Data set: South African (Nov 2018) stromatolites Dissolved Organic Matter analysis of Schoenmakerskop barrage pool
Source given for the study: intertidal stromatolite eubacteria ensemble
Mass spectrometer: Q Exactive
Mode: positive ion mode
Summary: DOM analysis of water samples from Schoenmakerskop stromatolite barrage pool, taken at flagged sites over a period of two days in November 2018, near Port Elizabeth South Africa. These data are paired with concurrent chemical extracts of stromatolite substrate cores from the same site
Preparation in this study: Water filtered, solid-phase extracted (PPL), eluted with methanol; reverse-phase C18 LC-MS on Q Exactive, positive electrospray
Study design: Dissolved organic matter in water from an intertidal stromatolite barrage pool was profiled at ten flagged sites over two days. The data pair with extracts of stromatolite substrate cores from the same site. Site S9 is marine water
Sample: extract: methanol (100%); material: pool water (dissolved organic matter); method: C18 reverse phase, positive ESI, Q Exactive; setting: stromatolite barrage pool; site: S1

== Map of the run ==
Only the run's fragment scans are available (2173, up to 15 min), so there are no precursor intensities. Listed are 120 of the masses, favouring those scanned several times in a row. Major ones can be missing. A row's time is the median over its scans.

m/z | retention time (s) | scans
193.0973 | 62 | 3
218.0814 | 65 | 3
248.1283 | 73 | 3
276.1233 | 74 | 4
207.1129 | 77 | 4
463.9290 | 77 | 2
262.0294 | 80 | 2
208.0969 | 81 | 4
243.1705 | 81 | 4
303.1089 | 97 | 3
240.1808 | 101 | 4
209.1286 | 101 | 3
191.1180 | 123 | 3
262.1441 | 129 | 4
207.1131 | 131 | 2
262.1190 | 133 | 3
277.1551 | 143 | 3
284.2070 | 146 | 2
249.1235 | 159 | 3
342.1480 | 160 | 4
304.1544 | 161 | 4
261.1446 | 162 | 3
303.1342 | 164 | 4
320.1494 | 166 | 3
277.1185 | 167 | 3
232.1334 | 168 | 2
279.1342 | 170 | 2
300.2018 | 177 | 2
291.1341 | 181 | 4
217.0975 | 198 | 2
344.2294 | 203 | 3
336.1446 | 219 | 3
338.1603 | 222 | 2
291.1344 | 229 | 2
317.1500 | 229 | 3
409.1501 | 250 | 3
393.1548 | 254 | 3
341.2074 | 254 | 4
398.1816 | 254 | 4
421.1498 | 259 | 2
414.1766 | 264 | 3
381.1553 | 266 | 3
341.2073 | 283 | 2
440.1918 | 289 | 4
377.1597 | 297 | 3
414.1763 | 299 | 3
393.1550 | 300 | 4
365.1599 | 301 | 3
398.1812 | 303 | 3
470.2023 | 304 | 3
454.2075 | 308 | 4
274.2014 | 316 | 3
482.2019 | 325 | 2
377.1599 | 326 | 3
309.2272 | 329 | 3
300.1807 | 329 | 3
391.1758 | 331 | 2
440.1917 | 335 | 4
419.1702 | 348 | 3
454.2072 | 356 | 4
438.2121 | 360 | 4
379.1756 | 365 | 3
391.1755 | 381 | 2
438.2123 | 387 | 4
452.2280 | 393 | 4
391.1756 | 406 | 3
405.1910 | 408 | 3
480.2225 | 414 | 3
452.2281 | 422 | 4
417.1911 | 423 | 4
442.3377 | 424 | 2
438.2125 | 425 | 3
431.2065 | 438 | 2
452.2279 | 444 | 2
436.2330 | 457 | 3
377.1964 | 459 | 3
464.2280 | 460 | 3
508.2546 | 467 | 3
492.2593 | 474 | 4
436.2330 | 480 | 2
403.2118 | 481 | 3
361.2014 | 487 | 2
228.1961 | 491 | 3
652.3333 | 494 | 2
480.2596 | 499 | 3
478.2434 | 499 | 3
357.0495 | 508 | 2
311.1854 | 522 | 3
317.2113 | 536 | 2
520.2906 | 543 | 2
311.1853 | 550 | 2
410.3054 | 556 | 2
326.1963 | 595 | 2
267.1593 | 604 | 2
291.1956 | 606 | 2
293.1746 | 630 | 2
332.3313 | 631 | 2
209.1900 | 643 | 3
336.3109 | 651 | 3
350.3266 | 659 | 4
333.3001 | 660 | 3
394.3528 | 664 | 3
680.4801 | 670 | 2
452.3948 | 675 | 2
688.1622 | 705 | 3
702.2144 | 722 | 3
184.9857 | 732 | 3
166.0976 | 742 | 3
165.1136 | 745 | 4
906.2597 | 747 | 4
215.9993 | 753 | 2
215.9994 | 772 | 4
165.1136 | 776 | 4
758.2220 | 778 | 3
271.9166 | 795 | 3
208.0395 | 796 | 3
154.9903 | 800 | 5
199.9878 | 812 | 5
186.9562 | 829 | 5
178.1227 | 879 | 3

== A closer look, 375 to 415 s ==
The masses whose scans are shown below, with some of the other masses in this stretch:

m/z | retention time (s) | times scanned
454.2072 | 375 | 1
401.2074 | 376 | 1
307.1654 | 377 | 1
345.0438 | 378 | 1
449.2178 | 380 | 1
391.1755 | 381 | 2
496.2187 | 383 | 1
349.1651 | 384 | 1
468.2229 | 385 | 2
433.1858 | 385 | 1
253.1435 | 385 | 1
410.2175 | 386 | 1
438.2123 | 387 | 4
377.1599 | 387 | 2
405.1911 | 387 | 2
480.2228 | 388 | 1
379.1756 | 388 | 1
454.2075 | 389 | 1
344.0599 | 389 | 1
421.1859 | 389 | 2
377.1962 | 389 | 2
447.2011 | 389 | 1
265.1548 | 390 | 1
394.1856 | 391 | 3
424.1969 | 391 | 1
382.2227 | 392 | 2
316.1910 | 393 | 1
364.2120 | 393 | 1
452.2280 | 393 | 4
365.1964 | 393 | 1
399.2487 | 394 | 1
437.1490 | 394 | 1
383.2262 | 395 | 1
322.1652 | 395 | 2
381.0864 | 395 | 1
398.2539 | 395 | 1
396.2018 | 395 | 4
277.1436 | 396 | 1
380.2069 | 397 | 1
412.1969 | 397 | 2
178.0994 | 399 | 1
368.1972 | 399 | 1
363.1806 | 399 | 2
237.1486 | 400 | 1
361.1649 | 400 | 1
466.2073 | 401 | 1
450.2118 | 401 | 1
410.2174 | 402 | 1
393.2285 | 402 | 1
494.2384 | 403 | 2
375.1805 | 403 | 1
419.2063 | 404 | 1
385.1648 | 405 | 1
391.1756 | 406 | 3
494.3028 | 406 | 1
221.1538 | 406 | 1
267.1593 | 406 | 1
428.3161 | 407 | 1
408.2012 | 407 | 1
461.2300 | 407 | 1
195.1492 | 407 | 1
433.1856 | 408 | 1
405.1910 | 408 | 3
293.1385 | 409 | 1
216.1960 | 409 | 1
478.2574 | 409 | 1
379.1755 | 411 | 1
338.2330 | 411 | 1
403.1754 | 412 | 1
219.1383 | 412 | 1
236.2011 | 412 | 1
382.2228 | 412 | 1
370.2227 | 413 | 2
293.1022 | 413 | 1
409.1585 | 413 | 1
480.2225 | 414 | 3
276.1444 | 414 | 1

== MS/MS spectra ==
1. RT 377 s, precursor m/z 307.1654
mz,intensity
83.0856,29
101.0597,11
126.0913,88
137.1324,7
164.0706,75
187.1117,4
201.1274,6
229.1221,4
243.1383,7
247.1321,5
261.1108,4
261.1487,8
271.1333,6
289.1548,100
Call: Best ion formula, uncertain: C16H23N2O4+.
Peak formulas, by exact mass: 289.1548 = C16H21N2O3+; 247.1321 = C15H19O3+; 229.1221 = C15H17O2+; 201.1274 = C14H17O+; 187.1117 = C13H15O+; 164.0706 = C9H10NO2+; 137.1324 = C10H17+; 126.0913 = C7H12NO+; 101.0597 = C5H9O2+; 83.0856 = C6H11+

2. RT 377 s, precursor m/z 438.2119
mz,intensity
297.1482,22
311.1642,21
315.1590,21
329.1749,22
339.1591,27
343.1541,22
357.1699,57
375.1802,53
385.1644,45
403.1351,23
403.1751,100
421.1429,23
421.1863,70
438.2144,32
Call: Likely formula C22H28O8 ([M+NH4]+, ion C22H32NO8+).
Peak formulas, by exact mass: 438.2144 = C22H32NO8+ (precursor); 421.1863 = C22H29O8+; 403.1751 = C22H27O7+; 385.1644 = C22H25O6+; 375.1802 = C21H27O6+; 357.1699 = C21H25O5+; 343.1541 = C20H23O5+; 339.1591 = C21H23O4+; 329.1749 = C20H25O4+; 315.1590 = C19H23O4+; 311.1642 = C20H23O3+; 297.1482 = C19H21O3+

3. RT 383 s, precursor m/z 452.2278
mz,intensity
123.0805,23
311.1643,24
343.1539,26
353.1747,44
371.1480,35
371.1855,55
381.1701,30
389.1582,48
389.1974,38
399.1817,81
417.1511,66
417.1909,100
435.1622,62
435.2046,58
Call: Likely formula C23H30O8 ([M+NH4]+, ion C23H34NO8+).
Peak formulas, by exact mass: 417.1909 = C23H29O7+; 381.1701 = C23H25O5+; 371.1855 = C22H27O5+; 371.1480 = C21H23O6+; 353.1747 = C22H25O4+; 343.1539 = C20H23O5+; 311.1643 = C20H23O3+; 123.0805 = C8H11O+

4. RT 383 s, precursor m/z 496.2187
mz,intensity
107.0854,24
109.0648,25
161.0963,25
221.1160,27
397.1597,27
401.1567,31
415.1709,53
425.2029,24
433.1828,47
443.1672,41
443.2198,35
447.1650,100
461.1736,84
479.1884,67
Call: Composition C24H34NO10+; not identified further.
Peak formulas, by exact mass: 447.1650 = C23H27O9+; 161.0963 = C11H13O+; 109.0648 = C7H9O+; 107.0854 = C8H11+

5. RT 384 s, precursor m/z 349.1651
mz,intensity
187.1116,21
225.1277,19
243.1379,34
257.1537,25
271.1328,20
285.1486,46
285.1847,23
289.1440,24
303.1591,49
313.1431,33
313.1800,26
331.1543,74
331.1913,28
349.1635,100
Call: Composition C19H25O6+; not identified further.
Peak formulas, by exact mass: 349.1635 = C19H25O6+ (precursor); 331.1543 = C19H23O5+; 313.1431 = C19H21O4+; 303.1591 = C18H23O4+; 289.1440 = C17H21O4+; 285.1486 = C18H21O3+; 271.1328 = C17H19O3+; 257.1537 = C17H21O2+; 243.1379 = C16H19O2+; 225.1277 = C16H17O+; 187.1116 = C13H15O+

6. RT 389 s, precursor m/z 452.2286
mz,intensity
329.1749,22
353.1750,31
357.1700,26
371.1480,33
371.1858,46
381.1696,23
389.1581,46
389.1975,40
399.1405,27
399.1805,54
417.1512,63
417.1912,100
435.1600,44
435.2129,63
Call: Likely formula C23H30O8 ([M+NH4]+, ion C23H34NO8+).
Peak formulas, by exact mass: 417.1912 = C23H29O7+; 399.1805 = C23H27O6+; 381.1696 = C23H25O5+; 371.1858 = C22H27O5+; 371.1480 = C21H23O6+; 357.1700 = C21H25O5+; 353.1750 = C22H25O4+; 329.1749 = C20H25O4+

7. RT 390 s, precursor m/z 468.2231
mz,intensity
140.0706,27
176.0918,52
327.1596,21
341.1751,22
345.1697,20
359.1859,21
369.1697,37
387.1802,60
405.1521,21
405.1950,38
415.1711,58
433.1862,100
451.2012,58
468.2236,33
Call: Composition C23H34NO9+; not identified further.
Peak formulas, by exact mass: 468.2236 = C23H34NO9+ (precursor); 433.1862 = C23H29O8+; 387.1802 = C22H27O6+; 369.1697 = C22H25O5+; 359.1859 = C21H27O5+; 345.1697 = C20H25O5+; 341.1751 = C21H25O4+; 327.1596 = C20H23O4+; 176.0918 = C7H14NO4+

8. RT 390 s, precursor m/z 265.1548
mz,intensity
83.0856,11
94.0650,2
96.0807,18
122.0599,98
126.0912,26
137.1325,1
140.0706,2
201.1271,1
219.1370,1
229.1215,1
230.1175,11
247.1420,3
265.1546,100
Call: Likely formula C14H20N2O3 ([M+H]+, ion C14H21N2O3+).
Peak formulas, by exact mass: 265.1546 = C14H21N2O3+ (precursor); 230.1175 = C14H16NO2+; 126.0912 = C7H12NO+; 122.0599 = C7H8NO+; 96.0807 = C6H10N+; 83.0856 = C6H11+

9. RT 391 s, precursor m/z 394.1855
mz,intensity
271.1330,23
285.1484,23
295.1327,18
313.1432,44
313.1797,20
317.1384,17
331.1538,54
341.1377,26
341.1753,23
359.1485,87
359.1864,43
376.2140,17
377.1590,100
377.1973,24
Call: Likely formula C20H24O7 ([M+NH4]+, ion C20H28NO7+).
Peak formulas, by exact mass: 377.1590 = C20H25O7+; 359.1485 = C20H23O6+; 341.1377 = C20H21O5+; 331.1538 = C19H23O5+; 317.1384 = C18H21O5+; 313.1432 = C19H21O4+; 295.1327 = C19H19O3+; 285.1484 = C18H21O3+; 271.1330 = C17H19O3+

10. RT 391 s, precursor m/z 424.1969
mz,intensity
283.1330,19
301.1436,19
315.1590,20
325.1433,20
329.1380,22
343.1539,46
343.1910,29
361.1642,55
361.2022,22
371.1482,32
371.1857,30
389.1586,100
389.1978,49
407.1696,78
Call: Likely formula C21H26O8 ([M+NH4]+, ion C21H30NO8+).
Peak formulas, by exact mass: 407.1696 = C21H27O8+; 389.1586 = C21H25O7+; 371.1482 = C21H23O6+; 361.1642 = C20H25O6+; 343.1539 = C20H23O5+; 329.1380 = C19H21O5+; 325.1433 = C20H21O4+; 315.1590 = C19H23O4+; 301.1436 = C18H21O4+; 283.1330 = C18H19O3+

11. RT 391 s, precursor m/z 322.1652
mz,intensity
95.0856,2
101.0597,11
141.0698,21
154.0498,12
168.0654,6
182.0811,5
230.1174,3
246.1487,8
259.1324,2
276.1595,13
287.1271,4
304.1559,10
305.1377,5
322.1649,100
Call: Composition C17H24NO5+; not identified further.
Peak formulas, by exact mass: 322.1649 = C17H24NO5+ (precursor); 305.1377 = C17H21O5+; 287.1271 = C17H19O4+; 276.1595 = C16H22NO3+; 259.1324 = C16H19O3+; 246.1487 = C15H20NO2+; 230.1174 = C14H16NO2+; 182.0811 = C9H12NO3+; 168.0654 = C8H10NO3+; 154.0498 = C7H8NO3+; 141.0698 = C11H9+; 101.0597 = C5H9O2+; 95.0856 = C7H11+

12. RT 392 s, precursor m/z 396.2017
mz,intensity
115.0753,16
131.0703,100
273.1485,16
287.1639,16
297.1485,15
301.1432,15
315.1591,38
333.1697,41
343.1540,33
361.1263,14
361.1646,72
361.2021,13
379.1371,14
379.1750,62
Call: Likely formula C20H26O7 ([M+NH4]+, ion C20H30NO7+).
Peak formulas, by exact mass: 379.1750 = C20H27O7+; 361.1646 = C20H25O6+; 343.1540 = C20H23O5+; 333.1697 = C19H25O5+; 315.1591 = C19H23O4+; 301.1432 = C18H21O4+; 297.1485 = C19H21O3+; 287.1639 = C18H23O3+; 273.1485 = C17H21O3+; 131.0703 = C6H11O3+; 115.0753 = C6H11O2+

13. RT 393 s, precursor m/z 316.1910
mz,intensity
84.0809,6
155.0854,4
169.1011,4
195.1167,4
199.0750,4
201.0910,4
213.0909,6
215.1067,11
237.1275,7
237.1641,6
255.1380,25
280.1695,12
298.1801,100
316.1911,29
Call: Likely formula C19H25NO3 ([M+H]+, ion C19H26NO3+).
Peak formulas, by exact mass: 316.1911 = C19H26NO3+ (precursor); 298.1801 = C19H24NO2+; 280.1695 = C19H22NO+; 255.1380 = C17H19O2+; 237.1641 = C18H21+; 237.1275 = C17H17O+; 215.1067 = C14H15O2+; 213.0909 = C14H13O2+; 201.0910 = C13H13O2+; 169.1011 = C13H13+; 155.0854 = C12H11+; 84.0809 = C5H10N+

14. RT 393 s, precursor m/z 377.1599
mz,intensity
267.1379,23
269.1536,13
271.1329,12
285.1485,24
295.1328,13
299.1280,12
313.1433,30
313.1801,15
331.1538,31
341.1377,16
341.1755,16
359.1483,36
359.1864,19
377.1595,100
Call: Composition C20H25O7+; not identified further.
Peak formulas, by exact mass: 377.1595 = C20H25O7+ (precursor); 359.1483 = C20H23O6+; 341.1377 = C20H21O5+; 331.1538 = C19H23O5+; 313.1433 = C19H21O4+; 299.1280 = C18H19O4+; 295.1328 = C19H19O3+; 285.1485 = C18H21O3+; 271.1329 = C17H19O3+; 269.1536 = C18H21O2+; 267.1379 = C18H19O2+

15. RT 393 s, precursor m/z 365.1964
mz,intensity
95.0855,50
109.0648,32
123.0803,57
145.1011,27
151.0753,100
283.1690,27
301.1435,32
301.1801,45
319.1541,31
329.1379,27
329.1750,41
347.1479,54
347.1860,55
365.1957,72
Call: Composition C20H29O6+; not identified further.
Peak formulas, by exact mass: 365.1957 = C20H29O6+ (precursor); 347.1860 = C20H27O5+; 329.1750 = C20H25O4+; 319.1541 = C18H23O5+; 301.1801 = C19H25O3+; 301.1435 = C18H21O4+; 283.1690 = C19H23O2+; 151.0753 = C9H11O2+; 145.1011 = C11H13+; 123.0803 = C8H11O+; 109.0648 = C7H9O+; 95.0855 = C7H11+

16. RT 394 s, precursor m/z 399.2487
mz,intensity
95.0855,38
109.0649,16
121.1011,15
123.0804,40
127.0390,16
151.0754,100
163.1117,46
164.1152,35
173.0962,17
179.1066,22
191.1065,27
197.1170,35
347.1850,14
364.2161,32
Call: Best ion formula, uncertain: C20H35N2O6+. This ion alone may not settle the call.
Peak formulas, by exact mass: 197.1170 = C11H17O3+; 191.1065 = C12H15O2+; 179.1066 = C11H15O2+; 173.0962 = C12H13O+; 163.1117 = C11H15O+; 151.0754 = C9H11O2+; 127.0390 = C6H7O3+; 123.0804 = C8H11O+; 121.1011 = C9H13+; 109.0649 = C7H9O+; 95.0855 = C7H11+

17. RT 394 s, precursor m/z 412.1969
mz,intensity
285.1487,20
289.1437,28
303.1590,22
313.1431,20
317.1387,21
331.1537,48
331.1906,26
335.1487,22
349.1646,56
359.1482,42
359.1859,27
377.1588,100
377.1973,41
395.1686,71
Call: Likely formula C20H26O8 ([M+NH4]+, ion C20H30NO8+).
Peak formulas, by exact mass: 377.1588 = C20H25O7+; 359.1482 = C20H23O6+; 349.1646 = C19H25O6+; 335.1487 = C18H23O6+; 331.1537 = C19H23O5+; 317.1387 = C18H21O5+; 313.1431 = C19H21O4+; 303.1590 = C18H23O4+; 289.1437 = C17H21O4+; 285.1487 = C18H21O3+

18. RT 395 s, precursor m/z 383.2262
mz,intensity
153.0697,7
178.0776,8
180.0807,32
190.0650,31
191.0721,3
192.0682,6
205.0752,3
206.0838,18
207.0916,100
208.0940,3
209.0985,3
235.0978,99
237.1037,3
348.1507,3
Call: Best ion formula, uncertain: C20H32NO6+. The selected precursor is its M+1 isotope peak.

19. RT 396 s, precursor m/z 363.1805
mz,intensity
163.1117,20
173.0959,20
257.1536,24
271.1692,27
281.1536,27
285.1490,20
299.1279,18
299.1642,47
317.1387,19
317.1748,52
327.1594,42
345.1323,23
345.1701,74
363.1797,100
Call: Composition C20H27O6+; not identified further.
Peak formulas, by exact mass: 363.1797 = C20H27O6+ (precursor); 345.1701 = C20H25O5+; 327.1594 = C20H23O4+; 317.1748 = C19H25O4+; 317.1387 = C18H21O5+; 299.1642 = C19H23O3+; 299.1279 = C18H19O4+; 285.1490 = C18H21O3+; 281.1536 = C19H21O2+; 271.1692 = C18H23O2+; 257.1536 = C17H21O2+; 173.0959 = C12H13O+; 163.1117 = C11H15O+

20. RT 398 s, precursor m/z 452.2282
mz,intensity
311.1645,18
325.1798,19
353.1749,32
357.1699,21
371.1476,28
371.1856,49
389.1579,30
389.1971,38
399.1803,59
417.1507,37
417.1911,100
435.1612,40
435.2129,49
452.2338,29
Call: Likely formula C23H30O8 ([M+NH4]+, ion C23H34NO8+).
Peak formulas, by exact mass: 417.1911 = C23H29O7+; 399.1803 = C23H27O6+; 371.1856 = C22H27O5+; 357.1699 = C21H25O5+; 353.1749 = C22H25O4+; 325.1798 = C21H25O3+; 311.1645 = C20H23O3+

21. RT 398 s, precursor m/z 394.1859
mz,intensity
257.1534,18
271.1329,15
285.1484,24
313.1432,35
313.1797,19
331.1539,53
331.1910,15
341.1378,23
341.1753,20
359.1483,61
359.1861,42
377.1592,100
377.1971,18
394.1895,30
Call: Likely formula C20H24O7 ([M+NH4]+, ion C20H28NO7+).
Peak formulas, by exact mass: 394.1895 = C20H28NO7+ (precursor); 377.1592 = C20H25O7+; 359.1483 = C20H23O6+; 341.1378 = C20H21O5+; 331.1539 = C19H23O5+; 313.1432 = C19H21O4+; 285.1484 = C18H21O3+; 271.1329 = C17H19O3+; 257.1534 = C17H21O2+

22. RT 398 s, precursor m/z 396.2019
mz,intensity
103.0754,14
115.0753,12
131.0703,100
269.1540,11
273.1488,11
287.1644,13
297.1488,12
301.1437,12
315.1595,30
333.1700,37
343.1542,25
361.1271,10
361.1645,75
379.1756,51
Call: Likely formula C20H26O7 ([M+NH4]+, ion C20H30NO7+).
Peak formulas, by exact mass: 379.1756 = C20H27O7+; 361.1645 = C20H25O6+; 343.1542 = C20H23O5+; 333.1700 = C19H25O5+; 315.1595 = C19H23O4+; 301.1437 = C18H21O4+; 297.1488 = C19H21O3+; 287.1644 = C18H23O3+; 273.1488 = C17H21O3+; 269.1540 = C18H21O2+; 131.0703 = C6H11O3+; 115.0753 = C6H11O2+; 103.0754 = C5H11O2+

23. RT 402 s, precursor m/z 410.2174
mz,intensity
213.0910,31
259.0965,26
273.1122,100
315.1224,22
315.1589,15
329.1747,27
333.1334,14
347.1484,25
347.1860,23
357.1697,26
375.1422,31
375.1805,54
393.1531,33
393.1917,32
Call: Likely formula C21H28O7 ([M+NH4]+, ion C21H32NO7+).
Peak formulas, by exact mass: 393.1917 = C21H29O7+; 375.1805 = C21H27O6+; 357.1697 = C21H25O5+; 347.1860 = C20H27O5+; 347.1484 = C19H23O6+; 333.1334 = C18H21O6+; 329.1747 = C20H25O4+; 315.1589 = C19H23O4+; 315.1224 = C18H19O5+; 213.0910 = C14H13O2+

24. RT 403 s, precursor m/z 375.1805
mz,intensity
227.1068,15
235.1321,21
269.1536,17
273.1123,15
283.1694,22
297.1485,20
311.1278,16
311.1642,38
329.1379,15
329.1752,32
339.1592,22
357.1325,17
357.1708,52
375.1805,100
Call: Elutes with scan 23, and together they fit one molecule, C21H28O7, as [M+NH4]+ there and [M+H-H2O]+ here. The ion is then C21H27O6+.
Peak formulas, by exact mass: 375.1805 = C21H27O6+ (precursor); 339.1592 = C21H23O4+; 329.1752 = C20H25O4+; 329.1379 = C19H21O5+; 311.1642 = C20H23O3+; 311.1278 = C19H19O4+; 297.1485 = C19H21O3+; 283.1694 = C19H23O2+; 273.1123 = C16H17O4+; 269.1536 = C18H21O2+; 235.1321 = C14H19O3+; 227.1068 = C15H15O2+
Structure candidates for C21H26O6 [M+H]+, most likely first: CC(C)C12OC1(C)C1OC13C1(C)CCC4=C(COC4=O)C1CC1OC13C2O: 0.07; CC(C)C12OC1C1OC13C1(C)CCC4=C(COC4=O)C1C1CC3(O1)C2(C)O: 0.05; CC(C)C12OC1C1OC13C1(OC1CC1(C)C4=C(CCC13C)C(=O)OC4)C2O: 0.04; none of these: 0.84

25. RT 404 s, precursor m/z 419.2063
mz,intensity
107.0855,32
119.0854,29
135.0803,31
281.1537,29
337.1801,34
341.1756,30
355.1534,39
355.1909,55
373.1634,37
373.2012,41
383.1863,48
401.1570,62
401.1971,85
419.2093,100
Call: Mass differences fit CH2O2 to 373.2012, C2H6O to 373.1634, CH2O2 + H2O to 355.1909. Low-mass fragments fit 135.0803 C9H11O+, 119.0854 C9H11+, 107.0855 C8H11+.

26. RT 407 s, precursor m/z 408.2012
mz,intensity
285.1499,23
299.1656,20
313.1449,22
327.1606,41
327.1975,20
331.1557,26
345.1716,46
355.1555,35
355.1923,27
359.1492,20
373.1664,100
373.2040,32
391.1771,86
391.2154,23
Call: Best ion formula, uncertain: C21H30NO7+. This ion alone may not settle the call.

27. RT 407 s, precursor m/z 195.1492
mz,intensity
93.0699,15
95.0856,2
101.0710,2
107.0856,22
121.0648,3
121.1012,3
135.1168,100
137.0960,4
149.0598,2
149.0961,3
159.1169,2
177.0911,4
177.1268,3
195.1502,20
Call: Composition C11H19N2O+; not identified further.
Peak formulas, by exact mass: 195.1502 = C11H19N2O+ (precursor); 135.1168 = C10H15+; 107.0856 = C8H11+; 93.0699 = C7H9+

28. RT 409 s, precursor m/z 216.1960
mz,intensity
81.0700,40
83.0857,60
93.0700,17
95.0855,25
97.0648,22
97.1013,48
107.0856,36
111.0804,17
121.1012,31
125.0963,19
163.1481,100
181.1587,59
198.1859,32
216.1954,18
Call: Composition C12H26NO2+; not identified further.
Peak formulas, by exact mass: 216.1954 = C12H26NO2+ (precursor); 198.1859 = C12H24NO+; 181.1587 = C12H21O+; 163.1481 = C12H19+; 121.1012 = C9H13+; 111.0804 = C7H11O+; 107.0856 = C8H11+; 97.1013 = C7H13+; 97.0648 = C6H9O+; 95.0855 = C7H11+; 93.0700 = C7H9+; 83.0857 = C6H11+; 81.0700 = C6H9+

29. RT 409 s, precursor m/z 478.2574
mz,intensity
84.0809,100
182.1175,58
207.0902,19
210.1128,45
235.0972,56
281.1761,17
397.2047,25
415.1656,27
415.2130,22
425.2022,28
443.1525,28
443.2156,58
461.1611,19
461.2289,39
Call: Low-mass fragments fit 84.0809 C5H10N+.

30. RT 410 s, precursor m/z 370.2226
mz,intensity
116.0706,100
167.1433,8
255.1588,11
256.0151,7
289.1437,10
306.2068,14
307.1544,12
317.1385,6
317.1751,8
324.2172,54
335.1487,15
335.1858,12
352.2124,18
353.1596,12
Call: Composition C19H32NO6+; not identified further. Class: Carboxylic acids and derivatives.
Peak formulas, by exact mass: 352.2124 = C19H30NO5+; 335.1858 = C19H27O5+; 324.2172 = C18H30NO4+; 317.1751 = C19H25O4+; 307.1544 = C17H23O5+; 306.2068 = C18H28NO3+; 289.1437 = C17H21O4+; 255.1588 = C14H23O4+; 167.1433 = C11H19O+; 116.0706 = C5H10NO2+

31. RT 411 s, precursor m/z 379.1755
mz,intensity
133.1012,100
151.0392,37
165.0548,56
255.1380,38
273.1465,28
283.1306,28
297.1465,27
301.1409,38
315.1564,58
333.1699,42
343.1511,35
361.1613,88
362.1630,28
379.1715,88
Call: Mass differences fit CH2O2 to 333.1699. Low-mass fragments fit 133.1012 C10H13+.

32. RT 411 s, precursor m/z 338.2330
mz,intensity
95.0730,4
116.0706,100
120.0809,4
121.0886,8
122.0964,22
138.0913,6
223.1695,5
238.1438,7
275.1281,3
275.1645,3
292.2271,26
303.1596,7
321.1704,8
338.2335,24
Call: Likely formula C19H31NO4 ([M+H]+, ion C19H32NO4+).
Peak formulas, by exact mass: 338.2335 = C19H32NO4+ (precursor); 292.2271 = C18H30NO2+; 238.1438 = C13H20NO3+; 223.1695 = C14H23O2+; 138.0913 = C8H12NO+; 122.0964 = C8H12N+; 120.0809 = C8H10N+; 116.0706 = C5H10NO2+

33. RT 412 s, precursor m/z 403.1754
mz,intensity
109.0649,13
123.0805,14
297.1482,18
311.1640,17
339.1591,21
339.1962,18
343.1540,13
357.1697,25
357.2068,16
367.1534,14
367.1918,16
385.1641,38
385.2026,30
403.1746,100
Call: Composition C22H27O7+; not identified further. A better scan would help confirm this.
Peak formulas, by exact mass: 403.1746 = C22H27O7+ (precursor); 385.1641 = C22H25O6+; 367.1534 = C22H23O5+; 357.1697 = C21H25O5+; 343.1540 = C20H23O5+; 339.1591 = C21H23O4+; 311.1640 = C20H23O3+; 297.1482 = C19H21O3+; 123.0805 = C8H11O+; 109.0649 = C7H9O+

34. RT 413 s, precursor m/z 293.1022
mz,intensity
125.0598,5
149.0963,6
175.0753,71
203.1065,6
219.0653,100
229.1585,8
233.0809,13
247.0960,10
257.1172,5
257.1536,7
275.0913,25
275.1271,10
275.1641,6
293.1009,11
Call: Composition C15H17O6+; not identified further.
Peak formulas, by exact mass: 293.1009 = C15H17O6+ (precursor); 275.0913 = C15H15O5+; 247.0960 = C14H15O4+; 233.0809 = C13H13O4+; 219.0653 = C12H11O4+; 203.1065 = C13H15O2+; 175.0753 = C11H11O2+; 149.0963 = C10H13O+; 125.0598 = C7H9O2+

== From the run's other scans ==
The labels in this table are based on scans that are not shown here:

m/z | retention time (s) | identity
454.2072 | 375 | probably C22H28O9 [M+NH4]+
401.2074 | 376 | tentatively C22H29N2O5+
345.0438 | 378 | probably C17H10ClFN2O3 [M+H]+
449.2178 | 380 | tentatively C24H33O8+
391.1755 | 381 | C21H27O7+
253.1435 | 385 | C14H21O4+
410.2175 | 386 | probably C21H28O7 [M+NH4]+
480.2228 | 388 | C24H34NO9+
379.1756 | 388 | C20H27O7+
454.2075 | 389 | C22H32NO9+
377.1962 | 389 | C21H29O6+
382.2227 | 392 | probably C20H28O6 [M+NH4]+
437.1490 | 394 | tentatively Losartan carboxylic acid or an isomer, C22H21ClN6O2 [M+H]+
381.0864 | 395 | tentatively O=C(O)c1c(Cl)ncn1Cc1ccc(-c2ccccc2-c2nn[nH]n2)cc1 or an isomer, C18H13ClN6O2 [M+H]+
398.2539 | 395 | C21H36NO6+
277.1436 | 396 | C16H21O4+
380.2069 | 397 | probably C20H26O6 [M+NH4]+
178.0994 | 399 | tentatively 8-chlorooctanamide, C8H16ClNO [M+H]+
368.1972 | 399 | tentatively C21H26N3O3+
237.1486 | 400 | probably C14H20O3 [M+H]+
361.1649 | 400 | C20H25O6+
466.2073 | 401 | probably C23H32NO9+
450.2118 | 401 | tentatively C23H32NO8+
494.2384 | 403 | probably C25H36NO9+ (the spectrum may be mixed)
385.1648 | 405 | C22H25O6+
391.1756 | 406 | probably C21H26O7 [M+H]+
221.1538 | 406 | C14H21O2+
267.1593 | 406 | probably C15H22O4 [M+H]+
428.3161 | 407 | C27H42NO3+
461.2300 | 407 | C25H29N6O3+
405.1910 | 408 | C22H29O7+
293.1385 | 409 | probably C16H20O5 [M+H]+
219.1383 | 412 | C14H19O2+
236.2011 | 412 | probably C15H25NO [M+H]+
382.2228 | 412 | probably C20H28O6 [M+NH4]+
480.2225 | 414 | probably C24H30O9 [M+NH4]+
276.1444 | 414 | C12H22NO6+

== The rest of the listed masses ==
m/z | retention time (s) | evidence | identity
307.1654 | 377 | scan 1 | tentatively C16H23N2O4+
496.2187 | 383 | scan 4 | C24H34NO10+
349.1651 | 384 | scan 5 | C19H25O6+
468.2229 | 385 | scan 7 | C23H34NO9+
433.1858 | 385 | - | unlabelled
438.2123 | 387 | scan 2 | probably C22H28O8 [M+NH4]+
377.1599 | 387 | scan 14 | C20H25O7+
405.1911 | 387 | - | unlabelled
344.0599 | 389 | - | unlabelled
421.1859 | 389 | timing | probably [M+H]+ of the molecule that gives 438.2123 (C22H28O8)
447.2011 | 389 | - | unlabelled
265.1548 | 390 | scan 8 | probably C14H20N2O3 [M+H]+
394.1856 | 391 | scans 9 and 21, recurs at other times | probably C20H24O7 [M+NH4]+ (perhaps background, or a peak's tail)
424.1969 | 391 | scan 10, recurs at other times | probably C21H26O8 [M+NH4]+ (perhaps background, or a peak's tail)
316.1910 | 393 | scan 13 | probably C19H25NO3 [M+H]+
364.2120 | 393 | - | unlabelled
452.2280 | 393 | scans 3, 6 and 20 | probably C23H30O8 [M+NH4]+
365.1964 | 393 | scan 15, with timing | probably [M+H]+ of the molecule that gives 382.2227 (C20H28O6)
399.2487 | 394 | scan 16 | tentatively C20H35N2O6+
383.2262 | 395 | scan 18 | perhaps an isotope peak of C20H32NO6+
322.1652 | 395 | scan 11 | C17H24NO5+
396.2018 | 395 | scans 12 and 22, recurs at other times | probably C20H26O7 [M+NH4]+ (perhaps background, or a peak's tail)
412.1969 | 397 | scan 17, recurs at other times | probably C20H26O8 [M+NH4]+ (perhaps background, or a peak's tail)
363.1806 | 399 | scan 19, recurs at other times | C20H27O6+ (perhaps background, or a peak's tail)
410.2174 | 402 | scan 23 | probably C21H28O7 [M+NH4]+
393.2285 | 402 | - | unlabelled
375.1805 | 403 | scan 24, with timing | probably [M+H-H2O]+ of the molecule that gives 410.2174 (C21H28O7)
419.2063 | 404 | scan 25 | unlabelled
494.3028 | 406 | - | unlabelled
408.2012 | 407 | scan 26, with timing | probably [M+NH4]+ of the molecule that gives 391.1756 (C21H26O7)
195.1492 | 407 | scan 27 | C11H19N2O+
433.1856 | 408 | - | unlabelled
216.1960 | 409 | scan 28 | C12H26NO2+
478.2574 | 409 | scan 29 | unlabelled
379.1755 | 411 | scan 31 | unlabelled
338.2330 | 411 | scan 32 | probably C19H31NO4 [M+H]+
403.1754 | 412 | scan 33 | probably C22H27O7+
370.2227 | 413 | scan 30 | C19H32NO6+
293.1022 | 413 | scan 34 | C15H17O6+
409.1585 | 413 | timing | probably [M+2Na-H]+ of the molecule that gives 382.2228 (C20H28O6)

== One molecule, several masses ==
- At 387 s, 2 masses probably come from one molecule, C22H28O8: 438.2123 [M+NH4]+ and 421.1859 [M+H]+.
- At 392 s, 2 masses probably come from one molecule, C20H28O6: 382.2227 [M+NH4]+ and 365.1964 [M+H]+.
- At 402 s, 2 masses probably come from one molecule, C21H28O7: 410.2174 [M+NH4]+ and 375.1805 [M+H-H2O]+.
- At 406 s, 2 masses probably come from one molecule, C21H26O7: 391.1756 [M+H]+ and 408.2012 [M+NH4]+.
- At 412 s, 2 masses probably come from one molecule, C20H28O6: 382.2228 [M+NH4]+ and 409.1585 [M+2Na-H]+.